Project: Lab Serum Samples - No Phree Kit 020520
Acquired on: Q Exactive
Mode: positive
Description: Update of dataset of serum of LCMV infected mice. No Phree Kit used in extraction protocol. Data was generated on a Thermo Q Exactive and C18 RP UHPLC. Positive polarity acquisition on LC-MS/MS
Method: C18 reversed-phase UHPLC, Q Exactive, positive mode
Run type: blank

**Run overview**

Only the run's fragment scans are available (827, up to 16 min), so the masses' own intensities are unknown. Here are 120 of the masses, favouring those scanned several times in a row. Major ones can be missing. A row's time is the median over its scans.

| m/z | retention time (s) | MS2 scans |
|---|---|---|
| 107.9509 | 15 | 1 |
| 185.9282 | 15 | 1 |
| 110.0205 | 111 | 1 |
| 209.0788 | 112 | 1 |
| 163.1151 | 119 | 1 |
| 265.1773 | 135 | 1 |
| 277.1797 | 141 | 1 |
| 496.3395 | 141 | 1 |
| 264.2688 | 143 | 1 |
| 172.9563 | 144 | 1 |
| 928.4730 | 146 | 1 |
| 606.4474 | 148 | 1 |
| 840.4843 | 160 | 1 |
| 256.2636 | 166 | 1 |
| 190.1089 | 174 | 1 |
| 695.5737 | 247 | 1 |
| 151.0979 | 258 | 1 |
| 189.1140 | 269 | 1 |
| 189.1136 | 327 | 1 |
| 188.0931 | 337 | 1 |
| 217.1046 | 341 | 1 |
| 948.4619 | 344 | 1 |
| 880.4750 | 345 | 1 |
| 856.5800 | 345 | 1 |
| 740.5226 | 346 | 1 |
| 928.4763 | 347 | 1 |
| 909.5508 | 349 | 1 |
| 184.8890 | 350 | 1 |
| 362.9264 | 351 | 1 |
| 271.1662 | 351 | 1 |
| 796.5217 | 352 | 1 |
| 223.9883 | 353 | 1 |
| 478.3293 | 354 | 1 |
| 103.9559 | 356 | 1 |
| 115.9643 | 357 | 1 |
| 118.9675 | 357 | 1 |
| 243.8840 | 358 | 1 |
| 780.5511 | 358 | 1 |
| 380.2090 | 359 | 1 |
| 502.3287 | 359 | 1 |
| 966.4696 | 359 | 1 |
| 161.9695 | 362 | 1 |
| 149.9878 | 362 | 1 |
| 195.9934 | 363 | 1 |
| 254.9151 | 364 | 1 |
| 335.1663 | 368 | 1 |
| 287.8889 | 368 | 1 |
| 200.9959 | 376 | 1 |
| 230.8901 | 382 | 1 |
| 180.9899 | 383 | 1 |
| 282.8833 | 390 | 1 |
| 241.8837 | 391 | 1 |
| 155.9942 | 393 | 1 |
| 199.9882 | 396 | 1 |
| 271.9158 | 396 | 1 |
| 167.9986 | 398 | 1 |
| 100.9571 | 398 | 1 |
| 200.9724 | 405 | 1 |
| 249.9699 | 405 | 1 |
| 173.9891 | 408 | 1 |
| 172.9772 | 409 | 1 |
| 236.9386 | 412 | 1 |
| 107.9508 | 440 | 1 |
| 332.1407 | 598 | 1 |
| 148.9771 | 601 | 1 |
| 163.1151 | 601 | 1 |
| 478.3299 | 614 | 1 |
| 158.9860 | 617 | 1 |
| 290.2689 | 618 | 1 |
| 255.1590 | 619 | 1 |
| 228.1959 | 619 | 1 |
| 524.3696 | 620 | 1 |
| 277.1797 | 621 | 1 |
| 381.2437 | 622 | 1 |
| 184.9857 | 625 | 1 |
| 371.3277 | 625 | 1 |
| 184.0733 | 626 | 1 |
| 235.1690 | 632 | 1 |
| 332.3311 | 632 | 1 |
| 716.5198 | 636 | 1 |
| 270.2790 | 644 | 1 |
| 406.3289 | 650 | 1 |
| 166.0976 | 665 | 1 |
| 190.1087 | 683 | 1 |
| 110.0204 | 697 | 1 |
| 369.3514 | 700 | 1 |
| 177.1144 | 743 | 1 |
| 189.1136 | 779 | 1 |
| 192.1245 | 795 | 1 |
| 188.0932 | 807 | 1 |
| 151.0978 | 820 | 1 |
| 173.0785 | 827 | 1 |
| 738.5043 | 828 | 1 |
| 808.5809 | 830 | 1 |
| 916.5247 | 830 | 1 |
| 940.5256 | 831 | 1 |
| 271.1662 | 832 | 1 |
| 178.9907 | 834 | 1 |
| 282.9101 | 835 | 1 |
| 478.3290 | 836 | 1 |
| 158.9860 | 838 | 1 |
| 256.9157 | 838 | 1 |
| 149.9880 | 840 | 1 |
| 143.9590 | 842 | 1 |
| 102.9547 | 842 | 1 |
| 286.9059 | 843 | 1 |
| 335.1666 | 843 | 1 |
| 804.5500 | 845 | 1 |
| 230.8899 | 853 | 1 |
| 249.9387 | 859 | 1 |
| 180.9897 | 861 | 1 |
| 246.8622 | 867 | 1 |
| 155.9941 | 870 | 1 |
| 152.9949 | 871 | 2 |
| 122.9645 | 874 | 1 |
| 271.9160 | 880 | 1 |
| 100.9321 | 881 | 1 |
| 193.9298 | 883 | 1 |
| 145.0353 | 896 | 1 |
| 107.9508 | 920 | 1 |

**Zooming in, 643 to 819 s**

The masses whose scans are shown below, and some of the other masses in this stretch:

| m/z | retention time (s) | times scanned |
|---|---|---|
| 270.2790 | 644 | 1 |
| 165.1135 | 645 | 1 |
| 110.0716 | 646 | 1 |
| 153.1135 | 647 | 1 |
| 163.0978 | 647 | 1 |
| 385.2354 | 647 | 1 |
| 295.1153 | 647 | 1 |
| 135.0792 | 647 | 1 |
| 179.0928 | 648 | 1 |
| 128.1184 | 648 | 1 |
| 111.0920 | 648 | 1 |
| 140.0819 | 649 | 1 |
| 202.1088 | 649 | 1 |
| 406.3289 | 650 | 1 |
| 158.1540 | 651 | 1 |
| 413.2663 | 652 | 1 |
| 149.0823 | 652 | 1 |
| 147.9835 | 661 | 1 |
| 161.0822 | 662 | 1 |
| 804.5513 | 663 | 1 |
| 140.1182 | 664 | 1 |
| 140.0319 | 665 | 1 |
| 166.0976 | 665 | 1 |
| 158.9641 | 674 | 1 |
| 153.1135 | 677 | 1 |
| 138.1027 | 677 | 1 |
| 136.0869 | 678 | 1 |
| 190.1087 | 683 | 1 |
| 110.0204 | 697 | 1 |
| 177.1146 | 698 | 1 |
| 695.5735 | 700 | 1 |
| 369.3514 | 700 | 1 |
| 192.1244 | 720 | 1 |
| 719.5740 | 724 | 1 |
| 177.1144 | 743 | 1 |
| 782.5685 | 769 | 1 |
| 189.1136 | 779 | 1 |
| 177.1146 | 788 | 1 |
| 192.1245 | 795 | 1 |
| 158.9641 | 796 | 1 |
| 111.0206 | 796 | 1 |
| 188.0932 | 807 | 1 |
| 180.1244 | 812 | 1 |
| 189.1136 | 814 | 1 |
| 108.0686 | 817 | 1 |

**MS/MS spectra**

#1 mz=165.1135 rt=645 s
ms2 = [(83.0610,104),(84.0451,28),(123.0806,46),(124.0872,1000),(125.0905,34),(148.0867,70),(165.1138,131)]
Composition C8H13N4+; not identified further.
Peak formulas, by exact mass:
- 83.0610 C4H7N2+
- 124.0872 C6H10N3+
- 148.0867 C8H10N3+
- 165.1138 C8H13N4+ precursor

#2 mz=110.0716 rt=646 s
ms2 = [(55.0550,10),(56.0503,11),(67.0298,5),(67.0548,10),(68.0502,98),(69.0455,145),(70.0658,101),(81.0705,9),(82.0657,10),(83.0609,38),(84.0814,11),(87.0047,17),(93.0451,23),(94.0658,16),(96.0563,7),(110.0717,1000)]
Composition C5H8N3+; not identified further.
Peak formulas, by exact mass:
- 55.0550 C4H7+
- 56.0503 C3H6N+
- 68.0502 C4H6N+
- 69.0455 C3H5N2+
- 70.0658 C4H8N+
- 83.0609 C4H7N2+
- 93.0451 C5H5N2+
- 96.0563 C4H6N3+
- 110.0717 C5H8N3+ precursor

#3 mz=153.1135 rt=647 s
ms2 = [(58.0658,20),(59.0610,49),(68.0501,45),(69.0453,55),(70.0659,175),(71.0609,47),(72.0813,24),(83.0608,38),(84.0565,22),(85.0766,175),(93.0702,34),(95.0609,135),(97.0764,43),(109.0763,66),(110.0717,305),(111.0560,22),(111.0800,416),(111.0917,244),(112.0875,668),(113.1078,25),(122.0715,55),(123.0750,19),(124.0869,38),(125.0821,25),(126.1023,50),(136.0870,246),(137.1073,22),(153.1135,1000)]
Composition C7H13N4+; not identified further.
Peak formulas, by exact mass:
- 59.0610 C2H7N2+
- 68.0501 C4H6N+
- 69.0453 C3H5N2+
- 70.0659 C4H8N+
- 71.0609 C3H7N2+
- 83.0608 C4H7N2+
- 85.0766 C4H9N2+
- 95.0609 C5H7N2+
- 97.0764 C5H9N2+
- 109.0763 C6H9N2+
- 110.0717 C5H8N3+
- 111.0917 C6H11N2+
- 112.0875 C5H10N3+
- 122.0715 C6H8N3+
- 124.0869 C6H10N3+
- 126.1023 C6H12N3+
- 136.0870 C7H10N3+
- 153.1135 C7H13N4+ precursor

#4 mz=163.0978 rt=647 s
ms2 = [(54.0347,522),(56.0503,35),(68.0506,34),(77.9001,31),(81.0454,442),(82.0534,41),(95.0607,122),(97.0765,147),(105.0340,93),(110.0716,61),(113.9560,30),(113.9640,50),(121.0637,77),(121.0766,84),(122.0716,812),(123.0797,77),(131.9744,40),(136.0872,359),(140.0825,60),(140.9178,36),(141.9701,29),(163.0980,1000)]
Composition C8H11N4+; not identified further.
Peak formulas, by exact mass:
- 54.0347 C3H4N+
- 56.0503 C3H6N+
- 68.0506 C4H6N+
- 81.0454 C4H5N2+
- 95.0607 C5H7N2+
- 97.0765 C5H9N2+
- 110.0716 C5H8N3+
- 121.0766 C7H9N2+
- 122.0716 C6H8N3+
- 136.0872 C7H10N3+
- 163.0980 C8H11N4+ precursor

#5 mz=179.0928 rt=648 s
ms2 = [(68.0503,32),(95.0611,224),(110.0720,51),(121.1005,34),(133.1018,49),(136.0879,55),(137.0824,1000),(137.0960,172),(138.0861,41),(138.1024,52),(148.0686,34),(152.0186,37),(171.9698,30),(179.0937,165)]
Likely formula C8H10N4O ([M+H]+, ion C8H11N4O+).
Peak formulas, by exact mass:
- 95.0611 C5H7N2+
- 110.0720 C5H8N3+
- 136.0879 C7H10N3+
- 137.0824 C6H9N4+
- 137.0960 C7H11N3+•
- 179.0937 C8H11N4O+ precursor

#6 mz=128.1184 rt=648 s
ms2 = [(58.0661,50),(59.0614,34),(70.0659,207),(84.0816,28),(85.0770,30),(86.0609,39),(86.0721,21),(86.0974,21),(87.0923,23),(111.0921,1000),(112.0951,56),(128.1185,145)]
Composition C6H14N3+; not identified further.
Possible structures for C6H13N3 [M+H]+ (probability):
- (2-methyl-1,4,5,6-tetrahydropyrimidin-6-yl)methanamine, CC1=NCCC(CN)N1 (0.06)
- 3-(3-aminopropylamino)propanenitrile, N#CCCNCCCN (0.06)
- not listed (0.88)
Peak formulas, by exact mass:
- 58.0661 C3H8N+
- 70.0659 C4H8N+
- 111.0921 C6H11N2+
- 128.1185 C6H14N3+ precursor

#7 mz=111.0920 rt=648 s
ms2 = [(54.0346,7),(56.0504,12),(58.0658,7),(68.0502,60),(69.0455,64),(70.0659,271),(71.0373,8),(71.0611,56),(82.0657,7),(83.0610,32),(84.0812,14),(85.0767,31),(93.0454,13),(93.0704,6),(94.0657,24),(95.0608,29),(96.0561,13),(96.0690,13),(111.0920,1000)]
Composition C6H11N2+; not identified further.
Peak formulas, by exact mass:
- 56.0504 C3H6N+
- 68.0502 C4H6N+
- 69.0455 C3H5N2+
- 70.0659 C4H8N+
- 71.0611 C3H7N2+
- 83.0610 C4H7N2+
- 84.0812 C5H10N+
- 85.0767 C4H9N2+
- 94.0657 C6H8N+
- 95.0608 C5H7N2+
- 111.0920 C6H11N2+ precursor

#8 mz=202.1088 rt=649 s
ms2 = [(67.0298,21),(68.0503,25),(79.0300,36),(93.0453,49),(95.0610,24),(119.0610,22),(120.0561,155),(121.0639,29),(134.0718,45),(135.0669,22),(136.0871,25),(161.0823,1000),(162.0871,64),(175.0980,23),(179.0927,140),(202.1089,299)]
Composition C10H12N5+; not identified further.
Peak formulas, by exact mass:
- 93.0453 C5H5N2+
- 120.0561 C6H6N3+
- 134.0718 C7H8N3+
- 161.0823 C8H9N4+
- 202.1089 C10H12N5+ precursor

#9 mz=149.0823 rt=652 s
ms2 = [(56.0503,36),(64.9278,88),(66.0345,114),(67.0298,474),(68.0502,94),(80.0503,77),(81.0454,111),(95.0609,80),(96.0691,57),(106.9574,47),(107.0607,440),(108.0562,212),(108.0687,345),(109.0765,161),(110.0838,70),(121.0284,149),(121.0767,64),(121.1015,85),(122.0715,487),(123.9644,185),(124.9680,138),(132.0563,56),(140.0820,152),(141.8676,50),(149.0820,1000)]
Composition C7H9N4+; not identified further.
Peak formulas, by exact mass:
- 56.0503 C3H6N+
- 66.0345 C4H4N+
- 67.0298 C3H3N2+
- 68.0502 C4H6N+
- 80.0503 C5H6N+
- 81.0454 C4H5N2+
- 95.0609 C5H7N2+
- 107.0607 C6H7N2+
- 108.0562 C5H6N3+
- 108.0687 C6H8N2+•
- 109.0765 C6H9N2+
- 122.0715 C6H8N3+
- 132.0563 C7H6N3+
- 149.0820 C7H9N4+ precursor

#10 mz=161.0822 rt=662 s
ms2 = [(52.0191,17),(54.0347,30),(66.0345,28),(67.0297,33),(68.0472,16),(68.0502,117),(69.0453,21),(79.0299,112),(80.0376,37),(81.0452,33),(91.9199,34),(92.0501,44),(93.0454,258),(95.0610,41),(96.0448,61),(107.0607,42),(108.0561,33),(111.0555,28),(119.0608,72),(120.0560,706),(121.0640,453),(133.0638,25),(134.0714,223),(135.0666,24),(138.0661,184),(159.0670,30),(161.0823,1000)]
Composition C8H9N4+; not identified further.
Peak formulas, by exact mass:
- 54.0347 C3H4N+
- 66.0345 C4H4N+
- 67.0297 C3H3N2+
- 68.0502 C4H6N+
- 79.0299 C4H3N2+
- 81.0452 C4H5N2+
- 92.0501 C6H6N+
- 93.0454 C5H5N2+
- 95.0610 C5H7N2+
- 107.0607 C6H7N2+
- 108.0561 C5H6N3+
- 119.0608 C7H7N2+
- 120.0560 C6H6N3+
- 121.0640 C6H7N3+•
- 134.0714 C7H8N3+
- 161.0823 C8H9N4+ precursor

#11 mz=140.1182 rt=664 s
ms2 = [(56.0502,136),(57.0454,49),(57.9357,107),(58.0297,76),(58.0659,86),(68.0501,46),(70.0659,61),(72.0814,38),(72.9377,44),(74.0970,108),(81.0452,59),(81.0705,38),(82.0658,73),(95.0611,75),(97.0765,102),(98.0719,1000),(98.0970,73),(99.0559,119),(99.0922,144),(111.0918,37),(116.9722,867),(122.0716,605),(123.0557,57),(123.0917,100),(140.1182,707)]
Composition C7H14N3+; not identified further.

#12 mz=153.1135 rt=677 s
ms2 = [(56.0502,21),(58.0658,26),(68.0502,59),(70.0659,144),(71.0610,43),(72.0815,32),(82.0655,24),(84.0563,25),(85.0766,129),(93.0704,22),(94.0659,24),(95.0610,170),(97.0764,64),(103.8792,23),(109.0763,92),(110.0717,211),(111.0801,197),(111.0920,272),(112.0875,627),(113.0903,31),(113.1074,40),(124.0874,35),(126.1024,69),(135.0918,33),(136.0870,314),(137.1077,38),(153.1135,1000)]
Composition C7H13N4+; not identified further.
Peak formulas, by exact mass:
- 58.0658 C3H8N+
- 68.0502 C4H6N+
- 70.0659 C4H8N+
- 71.0610 C3H7N2+
- 72.0815 C4H10N+
- 85.0766 C4H9N2+
- 95.0610 C5H7N2+
- 97.0764 C5H9N2+
- 109.0763 C6H9N2+
- 110.0717 C5H8N3+
- 111.0920 C6H11N2+
- 112.0875 C5H10N3+
- 113.1074 C6H13N2+
- 124.0874 C6H10N3+
- 126.1024 C6H12N3+
- 136.0870 C7H10N3+
- 153.1135 C7H13N4+ precursor

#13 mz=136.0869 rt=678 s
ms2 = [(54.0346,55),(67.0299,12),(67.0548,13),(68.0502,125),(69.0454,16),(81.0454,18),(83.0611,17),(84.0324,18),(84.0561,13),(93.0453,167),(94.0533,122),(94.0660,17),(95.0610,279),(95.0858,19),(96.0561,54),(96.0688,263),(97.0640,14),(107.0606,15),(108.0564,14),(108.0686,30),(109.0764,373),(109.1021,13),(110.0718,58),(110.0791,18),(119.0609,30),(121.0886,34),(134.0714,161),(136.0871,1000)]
Composition C7H10N3+; not identified further.
Peak formulas, by exact mass:
- 54.0346 C3H4N+
- 68.0502 C4H6N+
- 69.0454 C3H5N2+
- 81.0454 C4H5N2+
- 83.0611 C4H7N2+
- 93.0453 C5H5N2+
- 94.0533 C5H6N2+•
- 94.0660 C6H8N+
- 95.0610 C5H7N2+
- 96.0561 C4H6N3+
- 109.0764 C6H9N2+
- 110.0718 C5H8N3+
- 119.0609 C7H7N2+
- 136.0871 C7H10N3+ precursor

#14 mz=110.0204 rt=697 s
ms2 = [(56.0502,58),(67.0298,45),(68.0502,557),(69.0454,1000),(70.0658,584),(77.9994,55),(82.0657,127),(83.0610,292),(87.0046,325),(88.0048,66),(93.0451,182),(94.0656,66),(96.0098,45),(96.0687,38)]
Unknown.

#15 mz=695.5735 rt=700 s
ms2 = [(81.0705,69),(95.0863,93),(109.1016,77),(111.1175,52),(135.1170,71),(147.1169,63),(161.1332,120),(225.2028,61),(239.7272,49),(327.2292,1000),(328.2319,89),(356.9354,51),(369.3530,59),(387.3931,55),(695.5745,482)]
Small ions: 161.1332 C12H17+, 147.1169 C11H15+, 135.1170 C10H15+, 111.1175 C8H15+, 109.1016 C8H13+, 95.0863 C7H11+, 81.0705 C6H9+.

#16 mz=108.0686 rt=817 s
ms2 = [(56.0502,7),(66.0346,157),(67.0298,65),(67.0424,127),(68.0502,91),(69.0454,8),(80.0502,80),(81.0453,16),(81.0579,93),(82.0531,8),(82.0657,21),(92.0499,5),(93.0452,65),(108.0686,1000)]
Losses from the precursor: HCN to 81.0579. Small ions: 93.0452 C5H5N2+, 81.0453 C4H5N2+, 80.0502 C5H6N+, 68.0502 C4H6N+, 67.0298 C3H3N2+, 66.0346 C4H4N+.

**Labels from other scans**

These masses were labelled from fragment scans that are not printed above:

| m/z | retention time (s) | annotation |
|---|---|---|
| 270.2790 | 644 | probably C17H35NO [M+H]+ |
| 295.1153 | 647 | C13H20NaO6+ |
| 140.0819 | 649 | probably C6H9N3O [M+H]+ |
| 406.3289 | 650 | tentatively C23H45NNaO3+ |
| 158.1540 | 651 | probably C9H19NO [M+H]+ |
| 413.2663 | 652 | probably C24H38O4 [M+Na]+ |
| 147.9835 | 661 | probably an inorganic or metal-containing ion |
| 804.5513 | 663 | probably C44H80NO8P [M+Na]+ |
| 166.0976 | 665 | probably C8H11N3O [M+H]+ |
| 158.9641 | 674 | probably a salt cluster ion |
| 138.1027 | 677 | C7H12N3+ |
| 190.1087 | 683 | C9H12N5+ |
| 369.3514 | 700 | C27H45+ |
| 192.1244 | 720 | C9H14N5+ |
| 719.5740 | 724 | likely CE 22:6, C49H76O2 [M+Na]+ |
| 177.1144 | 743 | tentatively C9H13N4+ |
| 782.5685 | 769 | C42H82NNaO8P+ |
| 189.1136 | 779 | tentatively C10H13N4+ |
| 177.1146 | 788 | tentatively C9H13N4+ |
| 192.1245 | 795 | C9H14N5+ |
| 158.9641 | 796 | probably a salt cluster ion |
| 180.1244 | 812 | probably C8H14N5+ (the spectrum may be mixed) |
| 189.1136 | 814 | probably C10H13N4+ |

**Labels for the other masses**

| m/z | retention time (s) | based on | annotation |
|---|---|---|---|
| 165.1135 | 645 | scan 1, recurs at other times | C8H13N4+ (perhaps background, or a peak's tail) |
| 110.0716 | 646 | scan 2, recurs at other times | C5H8N3+ (perhaps background, or a peak's tail) |
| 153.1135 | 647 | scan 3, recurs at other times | C7H13N4+ (perhaps background, or a peak's tail) |
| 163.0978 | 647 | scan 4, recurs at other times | C8H11N4+ (perhaps background, or a peak's tail) |
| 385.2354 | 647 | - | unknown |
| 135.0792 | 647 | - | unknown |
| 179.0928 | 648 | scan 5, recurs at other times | probably C8H10N4O [M+H]+ (perhaps background, or a peak's tail) |
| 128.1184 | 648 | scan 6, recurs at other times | C6H14N3+ (perhaps background, or a peak's tail) |
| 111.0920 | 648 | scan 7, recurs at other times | C6H11N2+ (perhaps background, or a peak's tail) |
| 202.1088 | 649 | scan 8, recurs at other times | C10H12N5+ (perhaps background, or a peak's tail) |
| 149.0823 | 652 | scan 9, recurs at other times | C7H9N4+ (perhaps background, or a peak's tail) |
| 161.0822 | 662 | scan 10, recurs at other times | C8H9N4+ (perhaps background, or a peak's tail) |
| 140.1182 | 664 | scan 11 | probably C7H14N3+ |
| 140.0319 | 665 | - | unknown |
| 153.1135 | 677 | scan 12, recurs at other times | C7H13N4+ (perhaps background, or a peak's tail) |
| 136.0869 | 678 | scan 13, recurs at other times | C7H10N3+ (perhaps background, or a peak's tail) |
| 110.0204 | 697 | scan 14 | unknown |
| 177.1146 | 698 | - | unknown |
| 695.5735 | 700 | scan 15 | unknown |
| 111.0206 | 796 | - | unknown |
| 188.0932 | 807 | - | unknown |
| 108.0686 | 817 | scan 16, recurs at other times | unknown (perhaps background, or a peak's tail) |